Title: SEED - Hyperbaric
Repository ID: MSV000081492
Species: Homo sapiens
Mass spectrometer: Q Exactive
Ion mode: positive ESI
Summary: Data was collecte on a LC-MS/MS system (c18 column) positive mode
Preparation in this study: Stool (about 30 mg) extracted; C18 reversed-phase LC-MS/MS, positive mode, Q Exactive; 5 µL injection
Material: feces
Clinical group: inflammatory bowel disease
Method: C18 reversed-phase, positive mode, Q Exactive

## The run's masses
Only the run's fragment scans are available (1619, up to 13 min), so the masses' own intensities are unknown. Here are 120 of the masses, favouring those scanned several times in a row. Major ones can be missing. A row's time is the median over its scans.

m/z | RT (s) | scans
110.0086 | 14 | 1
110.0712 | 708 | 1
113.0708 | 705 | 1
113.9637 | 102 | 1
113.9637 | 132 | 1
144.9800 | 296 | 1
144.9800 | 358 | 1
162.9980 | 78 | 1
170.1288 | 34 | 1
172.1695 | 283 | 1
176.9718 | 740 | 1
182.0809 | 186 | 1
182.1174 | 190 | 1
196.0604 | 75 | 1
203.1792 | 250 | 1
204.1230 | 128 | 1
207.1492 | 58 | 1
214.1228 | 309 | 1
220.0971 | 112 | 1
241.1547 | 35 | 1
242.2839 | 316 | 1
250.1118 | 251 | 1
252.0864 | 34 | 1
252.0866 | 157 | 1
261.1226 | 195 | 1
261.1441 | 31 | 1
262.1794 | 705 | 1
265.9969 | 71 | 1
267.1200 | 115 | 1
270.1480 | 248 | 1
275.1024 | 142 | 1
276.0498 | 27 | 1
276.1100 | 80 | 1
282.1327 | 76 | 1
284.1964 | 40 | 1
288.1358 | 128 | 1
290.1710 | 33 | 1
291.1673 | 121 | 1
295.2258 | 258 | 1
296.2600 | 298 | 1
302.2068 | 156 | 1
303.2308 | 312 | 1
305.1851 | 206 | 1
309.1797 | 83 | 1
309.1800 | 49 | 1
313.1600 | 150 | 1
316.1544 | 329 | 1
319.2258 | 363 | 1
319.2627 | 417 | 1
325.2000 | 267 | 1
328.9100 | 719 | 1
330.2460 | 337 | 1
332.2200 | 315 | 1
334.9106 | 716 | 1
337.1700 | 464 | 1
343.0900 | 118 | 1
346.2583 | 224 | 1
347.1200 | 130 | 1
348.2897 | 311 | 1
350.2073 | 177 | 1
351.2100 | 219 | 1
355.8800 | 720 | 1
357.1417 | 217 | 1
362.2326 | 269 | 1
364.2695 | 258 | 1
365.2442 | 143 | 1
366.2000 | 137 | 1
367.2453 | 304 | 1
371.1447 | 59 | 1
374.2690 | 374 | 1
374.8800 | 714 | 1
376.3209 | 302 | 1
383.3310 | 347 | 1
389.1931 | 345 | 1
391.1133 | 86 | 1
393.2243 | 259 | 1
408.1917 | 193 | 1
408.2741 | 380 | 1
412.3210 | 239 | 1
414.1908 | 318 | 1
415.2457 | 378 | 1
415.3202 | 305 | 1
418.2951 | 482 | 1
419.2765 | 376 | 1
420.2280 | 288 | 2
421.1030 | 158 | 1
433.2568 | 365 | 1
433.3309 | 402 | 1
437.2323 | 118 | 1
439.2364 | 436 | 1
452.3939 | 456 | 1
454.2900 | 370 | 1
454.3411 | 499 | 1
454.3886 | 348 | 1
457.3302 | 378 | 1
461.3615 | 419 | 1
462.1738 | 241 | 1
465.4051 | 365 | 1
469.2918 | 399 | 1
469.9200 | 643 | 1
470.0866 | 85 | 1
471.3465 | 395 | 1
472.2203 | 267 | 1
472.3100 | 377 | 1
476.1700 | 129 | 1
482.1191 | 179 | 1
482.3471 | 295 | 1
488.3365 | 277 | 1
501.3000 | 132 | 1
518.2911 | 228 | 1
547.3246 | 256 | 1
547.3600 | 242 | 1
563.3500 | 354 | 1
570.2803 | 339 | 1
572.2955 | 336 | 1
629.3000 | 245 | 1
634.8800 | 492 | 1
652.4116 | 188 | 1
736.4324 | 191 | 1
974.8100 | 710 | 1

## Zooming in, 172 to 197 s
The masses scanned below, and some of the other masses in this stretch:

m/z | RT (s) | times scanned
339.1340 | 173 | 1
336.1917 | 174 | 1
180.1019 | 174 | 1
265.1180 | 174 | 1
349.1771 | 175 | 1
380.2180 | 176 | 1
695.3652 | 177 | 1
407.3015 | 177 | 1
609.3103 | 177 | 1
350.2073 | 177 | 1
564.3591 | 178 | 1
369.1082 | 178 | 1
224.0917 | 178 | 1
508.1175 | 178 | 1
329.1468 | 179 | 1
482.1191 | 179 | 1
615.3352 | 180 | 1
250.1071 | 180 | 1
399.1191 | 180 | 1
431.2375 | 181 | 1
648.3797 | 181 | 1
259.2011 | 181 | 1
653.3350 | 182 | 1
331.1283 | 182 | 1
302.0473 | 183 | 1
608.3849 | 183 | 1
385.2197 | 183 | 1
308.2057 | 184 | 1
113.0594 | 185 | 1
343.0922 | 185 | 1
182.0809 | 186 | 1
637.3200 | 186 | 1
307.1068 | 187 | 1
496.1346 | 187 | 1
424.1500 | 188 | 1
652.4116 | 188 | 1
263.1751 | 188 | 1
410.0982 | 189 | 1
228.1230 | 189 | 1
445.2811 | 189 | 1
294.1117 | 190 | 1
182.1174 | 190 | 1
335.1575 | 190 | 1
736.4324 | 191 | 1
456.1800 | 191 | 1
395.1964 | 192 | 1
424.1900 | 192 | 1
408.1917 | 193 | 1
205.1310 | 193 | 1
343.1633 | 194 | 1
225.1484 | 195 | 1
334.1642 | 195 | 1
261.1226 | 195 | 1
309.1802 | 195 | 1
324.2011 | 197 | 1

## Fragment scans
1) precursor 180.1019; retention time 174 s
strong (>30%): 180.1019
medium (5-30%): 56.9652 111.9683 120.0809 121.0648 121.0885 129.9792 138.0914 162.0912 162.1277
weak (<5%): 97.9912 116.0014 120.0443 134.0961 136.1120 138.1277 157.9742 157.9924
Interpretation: C10H14NO2+; most likely C10H13NO2 as [M+H]+. No structure assigned. Estimated probability 0.80.
Peak formulas, by exact mass: 180.1019 C10H14NO2+ precursor | 162.0912 C10H12NO+ (loss of H2O) | 138.0914 C8H12NO+ (loss of C2H2O) | 136.1120 C9H14N+ (loss of CO2) | 134.0961 C9H12N+ (loss of CH2O2) | 121.0885 C8H11N+• | 121.0648 C8H9O+ (loss of C2H5NO) | 120.0809 C8H10N+ (loss of C2H4O2) | 120.0443 C7H6NO+ (loss of C3H8O)

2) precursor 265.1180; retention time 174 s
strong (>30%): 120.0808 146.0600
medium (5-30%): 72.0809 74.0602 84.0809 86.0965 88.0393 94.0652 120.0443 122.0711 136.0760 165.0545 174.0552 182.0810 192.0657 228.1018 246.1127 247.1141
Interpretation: C13H17N2O4+; most likely C13H16N2O4 as [M+H]+. No structure assigned. Estimated probability 0.78. Class: Carboxylic acids and derivatives.
Peak formulas, by exact mass: 192.0657 C10H10NO3+ (loss of C3H7NO) | 182.0810 C9H12NO3+ (loss of C4H5NO) | 174.0552 C10H8NO2+ (loss of C3H9NO2) | 165.0545 C9H9O3+ | 146.0600 C9H8NO+ | 136.0760 C8H10NO+ | 120.0808 C8H10N+ | 120.0443 C7H6NO+ | 94.0652 C6H8N+ | 88.0393 C3H6NO2+ | 86.0965 C5H12N+ | 84.0809 C5H10N+ | 74.0602 C3H8NO+ | 72.0809 C4H10N+

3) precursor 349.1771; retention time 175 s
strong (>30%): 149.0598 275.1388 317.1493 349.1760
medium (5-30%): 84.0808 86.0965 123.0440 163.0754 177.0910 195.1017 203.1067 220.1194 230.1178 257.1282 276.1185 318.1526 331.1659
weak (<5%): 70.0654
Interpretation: Ranked ion formulas (unconfirmed): C18H25N2O5+, score 0.23. Losses from the precursor: H2O to 331.1659. Small ions: 123.0440 C7H7O2+, 86.0965 C5H12N+, 84.0808 C5H10N+.

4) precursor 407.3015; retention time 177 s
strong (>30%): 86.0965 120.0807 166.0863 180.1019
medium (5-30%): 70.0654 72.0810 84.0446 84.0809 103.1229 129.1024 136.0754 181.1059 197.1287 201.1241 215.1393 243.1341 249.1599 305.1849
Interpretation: Ranked ion formulas (unconfirmed): C22H39N4O3+, score 0.49. Small ions: 129.1024 C6H13N2O+, 120.0807 C8H10N+, 103.1229 C5H15N2+, 86.0965 C5H12N+, 84.0809 C5H10N+, 84.0446 C4H6NO+, 72.0810 C4H10N+, 70.0654 C4H8N+. Commonly read as 120.0807 (phenylalanine immonium), 86.0965 (leucine or isoleucine immonium), 84.0809 (lysine or pipecolate immonium), though other structures fit.

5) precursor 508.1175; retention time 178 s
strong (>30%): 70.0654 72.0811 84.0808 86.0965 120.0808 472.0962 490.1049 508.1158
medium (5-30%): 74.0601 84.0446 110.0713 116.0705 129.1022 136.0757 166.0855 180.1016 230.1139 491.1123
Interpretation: Ranked ion formulas (unconfirmed): C25H22N3O7S+, score 0.43. Losses from the precursor: 2 H2O to 472.0962. Small ions: 136.0757 C8H10NO+, 129.1022 C6H13N2O+, 120.0808 C8H10N+, 116.0705 C5H10NO2+, 110.0713 C5H8N3+, 86.0965 C5H12N+, 84.0808 C5H10N+, 84.0446 C4H6NO+, 74.0601 C3H8NO+, 72.0811 C4H10N+, 70.0654 C4H8N+. Commonly read as 120.0808 (phenylalanine immonium), 86.0965 (leucine or isoleucine immonium), 84.0808 (lysine or pipecolate immonium), though other structures fit.

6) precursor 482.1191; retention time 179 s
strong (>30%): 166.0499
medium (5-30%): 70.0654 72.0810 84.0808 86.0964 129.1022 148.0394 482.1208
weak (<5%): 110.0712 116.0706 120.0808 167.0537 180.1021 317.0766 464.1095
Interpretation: Ranked ion formulas (unconfirmed): C23H20N3O9+, score 0.50. If right, neutral C23H19N3O9, [M+H]+. Under C23H20N3O9+: peaks explained: 166.0499 C8H8NO3+, 148.0394 C8H6NO2+, 84.0808 C5H10N+, 72.0810 C4H10N+, 70.0654 C4H8N+.

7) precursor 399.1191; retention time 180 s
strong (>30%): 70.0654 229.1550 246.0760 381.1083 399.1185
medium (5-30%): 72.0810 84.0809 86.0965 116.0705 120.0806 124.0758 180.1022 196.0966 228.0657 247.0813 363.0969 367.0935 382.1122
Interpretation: Ranked ion formulas (unconfirmed): C20H19N2O7+, score 0.64. If right, neutral C20H18N2O7, [M+H]+. Under C20H19N2O7+: assigned product ions: 381.1083 C20H17N2O6+, 367.0935 C19H15N2O6+, 363.0969 C20H15N2O5+, 246.0760 C13H12NO4+, 228.0657 C13H10NO3+, 196.0966 C10H14NO3+, 180.1022 C10H14NO2+, 124.0758 C7H10NO+, 120.0806 C8H10N+, 116.0705 C5H10NO2+, 84.0809 C5H10N+, 72.0810 C4H10N+, 70.0654 C4H8N+. Losses from the precursor: H2O to 381.1083, CH4O to 367.0935.

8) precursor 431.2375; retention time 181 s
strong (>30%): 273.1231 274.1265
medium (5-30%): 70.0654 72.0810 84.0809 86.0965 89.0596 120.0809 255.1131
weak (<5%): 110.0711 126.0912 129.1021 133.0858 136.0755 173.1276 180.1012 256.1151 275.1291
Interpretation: Small ions: 120.0809 C8H10N+, 89.0596 C4H9O2+, 86.0965 C5H12N+, 84.0809 C5H10N+, 72.0810 C4H10N+, 70.0654 C4H8N+. Commonly read as 86.0965 (leucine or isoleucine immonium), 70.0654 (proline immonium), though other structures fit.

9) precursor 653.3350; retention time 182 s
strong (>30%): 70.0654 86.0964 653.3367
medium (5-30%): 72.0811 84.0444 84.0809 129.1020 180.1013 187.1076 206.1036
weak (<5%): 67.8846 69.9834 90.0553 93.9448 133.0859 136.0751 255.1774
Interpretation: Small ions: 133.0859 C6H13O3+, 90.0553 C3H8NO2+, 86.0964 C5H12N+, 84.0809 C5H10N+, 84.0444 C4H6NO+, 72.0811 C4H10N+, 70.0654 C4H8N+. Commonly read as 86.0964 (leucine or isoleucine immonium), 84.0809 (lysine or pipecolate immonium), 84.0444 (glutamate or glutamine fragment), though other structures fit.

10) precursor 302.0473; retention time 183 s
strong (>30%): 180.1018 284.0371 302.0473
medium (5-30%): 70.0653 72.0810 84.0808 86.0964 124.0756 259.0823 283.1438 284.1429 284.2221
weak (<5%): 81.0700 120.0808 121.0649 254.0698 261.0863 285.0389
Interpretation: Losses from the precursor: H2O to 284.0371. Small ions: 121.0649 C8H9O+, 86.0964 C5H12N+, 84.0808 C5H10N+, 72.0810 C4H10N+, 70.0653 C4H8N+. Commonly read as 84.0808 (lysine or pipecolate immonium), though other structures fit.

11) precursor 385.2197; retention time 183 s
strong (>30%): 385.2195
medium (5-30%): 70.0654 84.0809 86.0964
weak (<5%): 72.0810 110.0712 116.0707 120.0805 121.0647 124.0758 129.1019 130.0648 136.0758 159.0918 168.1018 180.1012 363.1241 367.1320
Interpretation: Ranked ion formulas (unconfirmed): C16H29N6O5+, score 0.67. If right, neutral C16H28N6O5, [M+H]+. Under C16H29N6O5+: fragment formulas: 180.1012 C10H14NO2+, 168.1018 C9H14NO2+, 159.0918 C10H11N2+, 136.0758 C8H10NO+, 130.0648 C9H8N+, 129.1019 C6H13N2O+, 124.0758 C7H10NO+, 121.0647 C8H9O+, 120.0805 C8H10N+, 116.0707 C5H10NO2+, 110.0712 C5H8N3+, 86.0964 C5H12N+, 84.0809 C5H10N+, 72.0810 C4H10N+, 70.0654 C4H8N+.

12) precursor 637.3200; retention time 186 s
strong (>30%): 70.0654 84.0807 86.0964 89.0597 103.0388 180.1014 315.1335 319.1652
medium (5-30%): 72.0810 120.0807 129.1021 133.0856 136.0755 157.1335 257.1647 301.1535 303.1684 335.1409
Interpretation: Small ions: 157.1335 C8H17N2O+, 120.0807 C8H10N+, 103.0388 C4H7O3+, 89.0597 C4H9O2+, 86.0964 C5H12N+, 84.0807 C5H10N+, 72.0810 C4H10N+, 70.0654 C4H8N+. Commonly read as 89.0597 (polyethylene glycol unit), 86.0964 (leucine or isoleucine immonium), 84.0807 (lysine or pipecolate immonium), though other structures fit.

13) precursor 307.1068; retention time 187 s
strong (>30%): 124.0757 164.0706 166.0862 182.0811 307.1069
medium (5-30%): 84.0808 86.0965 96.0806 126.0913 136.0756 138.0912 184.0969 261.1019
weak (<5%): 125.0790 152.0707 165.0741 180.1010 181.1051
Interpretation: Best ion formula, uncertain: C18H15N2O3+.

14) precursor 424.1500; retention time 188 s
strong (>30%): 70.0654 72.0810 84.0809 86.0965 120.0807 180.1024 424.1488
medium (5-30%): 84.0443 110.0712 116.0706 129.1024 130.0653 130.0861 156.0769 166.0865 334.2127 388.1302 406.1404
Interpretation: Ranked ion formulas (unconfirmed): C22H22N3O6+, score 0.87. If right, neutral C22H21N3O6, [M+H]+. Under C22H22N3O6+: fragment formulas: 406.1404 C22H20N3O5+, 388.1302 C22H18N3O4+, 180.1024 C10H14NO2+, 166.0865 C9H12NO2+, 156.0769 C6H10N3O2+, 130.0861 C6H12NO2+, 130.0653 C9H8N+, 129.1024 C6H13N2O+, 120.0807 C8H10N+, 116.0706 C5H10NO2+, 110.0712 C5H8N3+, 86.0965 C5H12N+, 84.0809 C5H10N+, 84.0443 C4H6NO+, 72.0810 C4H10N+, 70.0654 C4H8N+. Losses from the precursor: H2O to 406.1404, 2 H2O to 388.1302.

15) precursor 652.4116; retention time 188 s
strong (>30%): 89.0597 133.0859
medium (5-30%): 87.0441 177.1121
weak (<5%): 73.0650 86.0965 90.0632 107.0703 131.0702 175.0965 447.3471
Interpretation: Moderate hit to HO-PEG14-OH, OCCOCCOCCOCCOCCOCCOCCOCCOCCOCCOCCOCCOCCOCCO; C28H58O15 as [M+NH4]+. The formula is firmer than the structure.
Peak formulas, by exact mass: 177.1121 C8H17O4+ | 175.0965 C8H15O4+ | 133.0859 C6H13O3+ | 131.0702 C6H11O3+ | 89.0597 C4H9O2+ | 87.0441 C4H7O2+ | 73.0650 C4H9O+

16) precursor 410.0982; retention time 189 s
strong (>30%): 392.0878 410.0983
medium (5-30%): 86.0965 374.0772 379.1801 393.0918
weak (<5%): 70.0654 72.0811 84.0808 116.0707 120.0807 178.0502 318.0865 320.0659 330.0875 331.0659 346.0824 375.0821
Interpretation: C20H16N3O7+; most likely C20H15N3O7 as [M+H]+. No structure assigned. Estimated probability 0.94.
Peak formulas, by exact mass: 410.0983 C20H16N3O7+ precursor | 392.0878 C20H14N3O6+ (loss of H2O) | 374.0772 C20H12N3O5+ (loss of 2 H2O) | 346.0824 C19H12N3O4+ (loss of CH2O2 + H2O) | 330.0875 C19H12N3O3+ (loss of CH4O4) | 320.0659 C17H10N3O4+ (loss of C3H6O3) | 70.0654 C4H8N+

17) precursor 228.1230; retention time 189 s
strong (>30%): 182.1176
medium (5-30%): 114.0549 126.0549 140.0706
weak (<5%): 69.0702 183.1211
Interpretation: C11H18NO4+; most likely C11H17NO4 as [M+H]+. No structure assigned. Estimated probability 0.99. Class: Carboxylic acids and derivatives.
Ranked candidates for C11H17NO4 [M+H]+: 2-(2,6-dioxopiperidin-1-yl)-4-methylpentanoic acid, CC(C)CC(C(=O)O)N1C(=O)CCCC1=O: 0.15 | 2-(2,6-dioxopiperidin-1-yl)-3-methylpentanoic acid, CCC(C)C(C(=O)O)N1C(=O)CCCC1=O: 0.14 | 2-(2,6-dioxopiperidin-1-yl)hexanoic acid, CCCCC(C(=O)O)N1C(=O)CCCC1=O: 0.08 | none of these: 0.63
Peak formulas, by exact mass: 182.1176 C10H16NO2+ (loss of CH2O2) | 140.0706 C7H10NO2+ (loss of C4H8O2) | 126.0549 C6H8NO2+ | 114.0549 C5H8NO2+

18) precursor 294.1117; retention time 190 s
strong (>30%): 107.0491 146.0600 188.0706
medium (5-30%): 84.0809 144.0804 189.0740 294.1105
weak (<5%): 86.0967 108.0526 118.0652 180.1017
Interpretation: Best ion formula, uncertain: C18H16NO3+. Estimated probability 0.57.
Peak formulas, by exact mass: 294.1105 C18H16NO3+ precursor | 188.0706 C11H10NO2+ | 146.0600 C9H8NO+ | 144.0804 C10H10N+ | 107.0491 C7H7O+

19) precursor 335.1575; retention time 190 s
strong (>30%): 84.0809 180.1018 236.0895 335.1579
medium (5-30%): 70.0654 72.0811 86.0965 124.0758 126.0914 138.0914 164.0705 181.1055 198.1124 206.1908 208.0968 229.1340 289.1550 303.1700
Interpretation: C15H24N2NaO5+; most likely C15H24N2O5 as [M+Na]+. No structure assigned. Another ion of the same compound would help confirm this. Estimated probability 0.77.
Peak formulas, by exact mass: 335.1579 C15H24N2NaO5+ precursor | 236.0895 C10H15NNaO4+ (loss of C5H9NO) | 229.1340 C14H17N2O+ | 208.0968 C11H14NO3+ | 198.1124 C10H16NO3+ | 180.1018 C10H14NO2+ | 164.0705 C9H10NO2+ | 138.0914 C8H12NO+ | 126.0914 C7H12NO+ | 124.0758 C7H10NO+ | 86.0965 C5H12N+ | 84.0809 C5H10N+ | 72.0811 C4H10N+ | 70.0654 C4H8N+

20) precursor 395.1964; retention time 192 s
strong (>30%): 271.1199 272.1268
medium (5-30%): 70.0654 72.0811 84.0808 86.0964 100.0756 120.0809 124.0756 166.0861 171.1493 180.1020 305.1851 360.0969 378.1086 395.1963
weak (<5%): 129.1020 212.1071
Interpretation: Best ion formula, uncertain: C23H27N2O4+. This spectrum alone may not be enough to confirm it. Estimated probability 0.54.
Peak formulas, by exact mass: 395.1963 C23H27N2O4+ precursor | 271.1199 C16H17NO3+• | 180.1020 C10H14NO2+ | 171.1493 C9H19N2O+ | 166.0861 C9H12NO2+ | 129.1020 C6H13N2O+ | 124.0756 C7H10NO+ | 120.0809 C8H10N+ | 100.0756 C5H10NO+ | 86.0964 C5H12N+ | 84.0808 C5H10N+ | 72.0811 C4H10N+ | 70.0654 C4H8N+

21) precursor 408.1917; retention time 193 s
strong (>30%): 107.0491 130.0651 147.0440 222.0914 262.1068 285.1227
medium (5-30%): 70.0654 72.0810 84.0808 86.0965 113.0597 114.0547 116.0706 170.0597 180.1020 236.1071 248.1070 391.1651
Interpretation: Best ion formula, uncertain: C23H26N3O4+. Estimated probability 0.62.
Peak formulas, by exact mass: 391.1651 C23H23N2O4+ (loss of NH3) | 285.1227 C16H17N2O3+ | 262.1068 C14H16NO4+ | 248.1070 C17H14NO+ | 236.1071 C16H14NO+ | 222.0914 C15H12NO+ | 180.1020 C10H14NO2+ | 170.0597 C11H8NO+ | 147.0440 C9H7O2+ | 130.0651 C9H8N+ | 116.0706 C5H10NO2+ | 114.0547 C5H8NO2+ | 113.0597 C6H9O2+ | 107.0491 C7H7O+ | 86.0965 C5H12N+ | 84.0808 C5H10N+ | 72.0810 C4H10N+ | 70.0654 C4H8N+

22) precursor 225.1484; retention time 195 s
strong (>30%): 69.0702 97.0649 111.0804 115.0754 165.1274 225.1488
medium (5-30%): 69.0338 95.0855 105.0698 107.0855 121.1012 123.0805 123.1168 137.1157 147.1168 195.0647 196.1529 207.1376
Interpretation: C13H21O3+; most likely C13H20O3 as [M+H]+. No structure assigned. Estimated probability 0.97.
Peak formulas, by exact mass: 225.1488 C13H21O3+ precursor | 207.1376 C13H19O2+ (loss of H2O) | 165.1274 C11H17O+ (loss of C2H4O2) | 147.1168 C11H15+ (loss of C2H6O3) | 123.1168 C9H15+ | 123.0805 C8H11O+ | 121.1012 C9H13+ | 115.0754 C6H11O2+ | 111.0804 C7H11O+ | 107.0855 C8H11+ | 105.0698 C8H9+ | 97.0649 C6H9O+ | 95.0855 C7H11+ | 69.0702 C5H9+ | 69.0338 C4H5O+

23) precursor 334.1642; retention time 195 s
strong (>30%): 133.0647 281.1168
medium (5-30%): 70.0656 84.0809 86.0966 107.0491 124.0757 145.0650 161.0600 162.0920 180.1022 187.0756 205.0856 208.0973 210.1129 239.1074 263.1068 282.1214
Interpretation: C18H24NO5+; most likely C18H20O5 as [M+NH4]+. No structure assigned. Estimated probability 0.97.
Peak formulas, by exact mass: 281.1168 C18H17O3+ (loss of 2 H2O + NH3) | 263.1068 C18H15O2+ | 239.1074 C16H15O2+ | 210.1129 C11H16NO3+ | 208.0973 C11H14NO3+ | 205.0856 C12H13O3+ | 187.0756 C12H11O2+ | 180.1022 C10H14NO2+ | 162.0920 C10H12NO+ | 161.0600 C10H9O2+ | 145.0650 C10H9O+ | 133.0647 C9H9O+ | 107.0491 C7H7O+

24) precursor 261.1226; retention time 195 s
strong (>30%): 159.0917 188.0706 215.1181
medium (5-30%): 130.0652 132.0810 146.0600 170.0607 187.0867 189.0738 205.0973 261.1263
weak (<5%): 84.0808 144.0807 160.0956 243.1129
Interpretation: C14H17N2O3+; most likely C14H16N2O3 as [M+H]+. No structure assigned. Estimated probability 1.00.
Ranked candidates for C14H16N2O3 [M+H]+: 3-(1H-indol-3-yl)-2-(propanoylamino)propanoic acid, CCC(=O)NC(Cc1c[nH]c2ccccc12)C(=O)O (in silico): 0.12 | none of these: 0.88
Peak formulas, by exact mass: 261.1263 C14H17N2O3+ precursor | 243.1129 C14H15N2O2+ (loss of H2O) | 215.1181 C13H15N2O+ (loss of CH2O2) | 205.0973 C11H13N2O2+ (loss of C3H4O) | 188.0706 C11H10NO2+ (loss of C3H7NO) | 187.0867 C11H11N2O+ (loss of C3H6O2) | 170.0607 C11H8NO+ (loss of C3H9NO2) | 159.0917 C10H11N2+ | 146.0600 C9H8NO+ | 132.0810 C9H10N+ | 130.0652 C9H8N+

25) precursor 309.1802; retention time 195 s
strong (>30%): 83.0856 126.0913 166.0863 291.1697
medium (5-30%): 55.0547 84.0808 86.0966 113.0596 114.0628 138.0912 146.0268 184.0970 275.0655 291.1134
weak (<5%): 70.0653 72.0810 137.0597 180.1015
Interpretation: Best ion formula, uncertain: C16H25N2O4+. Another ion of the same compound would help confirm this. Estimated probability 0.60.
Peak formulas, by exact mass: 291.1697 C16H23N2O3+ (loss of H2O) | 184.0970 C9H14NO3+ | 180.1015 C10H14NO2+ | 166.0863 C9H12NO2+ | 138.0912 C8H12NO+ | 137.0597 C8H9O2+ | 126.0913 C7H12NO+ | 113.0596 C6H9O2+ | 86.0966 C5H12N+ | 84.0808 C5H10N+ | 83.0856 C6H11+ | 72.0810 C4H10N+ | 70.0653 C4H8N+ | 55.0547 C4H7+

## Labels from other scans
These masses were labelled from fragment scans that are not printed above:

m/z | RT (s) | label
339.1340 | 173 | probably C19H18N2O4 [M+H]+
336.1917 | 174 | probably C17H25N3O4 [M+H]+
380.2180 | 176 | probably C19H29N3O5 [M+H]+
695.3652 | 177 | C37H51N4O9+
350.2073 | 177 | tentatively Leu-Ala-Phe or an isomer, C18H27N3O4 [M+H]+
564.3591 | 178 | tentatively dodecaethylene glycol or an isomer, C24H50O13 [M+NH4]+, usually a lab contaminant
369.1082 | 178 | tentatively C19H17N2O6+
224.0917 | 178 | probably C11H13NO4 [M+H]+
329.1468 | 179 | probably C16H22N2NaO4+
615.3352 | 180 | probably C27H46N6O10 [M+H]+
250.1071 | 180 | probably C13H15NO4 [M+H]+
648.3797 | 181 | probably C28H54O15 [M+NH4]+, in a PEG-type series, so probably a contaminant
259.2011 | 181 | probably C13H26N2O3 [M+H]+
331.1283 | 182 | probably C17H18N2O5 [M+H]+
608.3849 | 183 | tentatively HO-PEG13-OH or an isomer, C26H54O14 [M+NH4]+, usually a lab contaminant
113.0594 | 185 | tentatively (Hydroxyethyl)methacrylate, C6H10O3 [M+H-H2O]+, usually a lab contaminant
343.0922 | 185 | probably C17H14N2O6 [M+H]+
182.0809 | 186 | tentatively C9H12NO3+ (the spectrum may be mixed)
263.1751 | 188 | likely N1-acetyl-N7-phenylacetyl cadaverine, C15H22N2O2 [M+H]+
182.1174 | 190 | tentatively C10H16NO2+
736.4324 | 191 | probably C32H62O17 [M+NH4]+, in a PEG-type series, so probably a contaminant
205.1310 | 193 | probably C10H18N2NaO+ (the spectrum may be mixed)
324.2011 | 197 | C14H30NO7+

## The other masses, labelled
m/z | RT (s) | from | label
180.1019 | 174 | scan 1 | probably C10H13NO2 [M+H]+
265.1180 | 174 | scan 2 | probably C13H16N2O4 [M+H]+
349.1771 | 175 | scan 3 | not assigned
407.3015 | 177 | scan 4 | not assigned
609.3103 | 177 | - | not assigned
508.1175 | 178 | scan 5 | not assigned
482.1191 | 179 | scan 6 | not assigned
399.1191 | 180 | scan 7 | not assigned
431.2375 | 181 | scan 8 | not assigned
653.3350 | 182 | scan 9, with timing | probably [M+Na]+ of the molecule that gives 648.3797 (C28H54O15), in a PEG-type series, so probably a contaminant
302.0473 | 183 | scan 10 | not assigned
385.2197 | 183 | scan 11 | not assigned
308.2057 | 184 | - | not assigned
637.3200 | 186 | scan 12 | not assigned
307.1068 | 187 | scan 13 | tentatively C18H15N2O3+
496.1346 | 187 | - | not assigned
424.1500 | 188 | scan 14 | not assigned
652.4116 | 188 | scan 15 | tentatively HO-PEG14-OH or an isomer, C28H58O15 [M+NH4]+, usually a lab contaminant
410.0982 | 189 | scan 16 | probably C20H15N3O7 [M+H]+
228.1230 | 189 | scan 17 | probably C11H17NO4 [M+H]+
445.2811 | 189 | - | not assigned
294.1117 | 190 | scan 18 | tentatively C18H16NO3+
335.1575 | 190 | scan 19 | probably C15H24N2O5 [M+Na]+
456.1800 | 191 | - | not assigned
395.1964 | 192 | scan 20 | tentatively C23H27N2O4+
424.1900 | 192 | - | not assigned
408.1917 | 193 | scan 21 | tentatively C23H26N3O4+
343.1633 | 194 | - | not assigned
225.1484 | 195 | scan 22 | probably C13H20O3 [M+H]+
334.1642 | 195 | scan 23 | probably C18H20O5 [M+NH4]+
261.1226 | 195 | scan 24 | probably C14H16N2O3 [M+H]+
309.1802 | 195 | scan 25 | tentatively C16H25N2O4+

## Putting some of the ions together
- At 181 s, 2 masses probably come from one molecule, C28H54O15, in a PEG-type series, so probably a contaminant: 648.3797 [M+NH4]+ and 653.3350 [M+Na]+.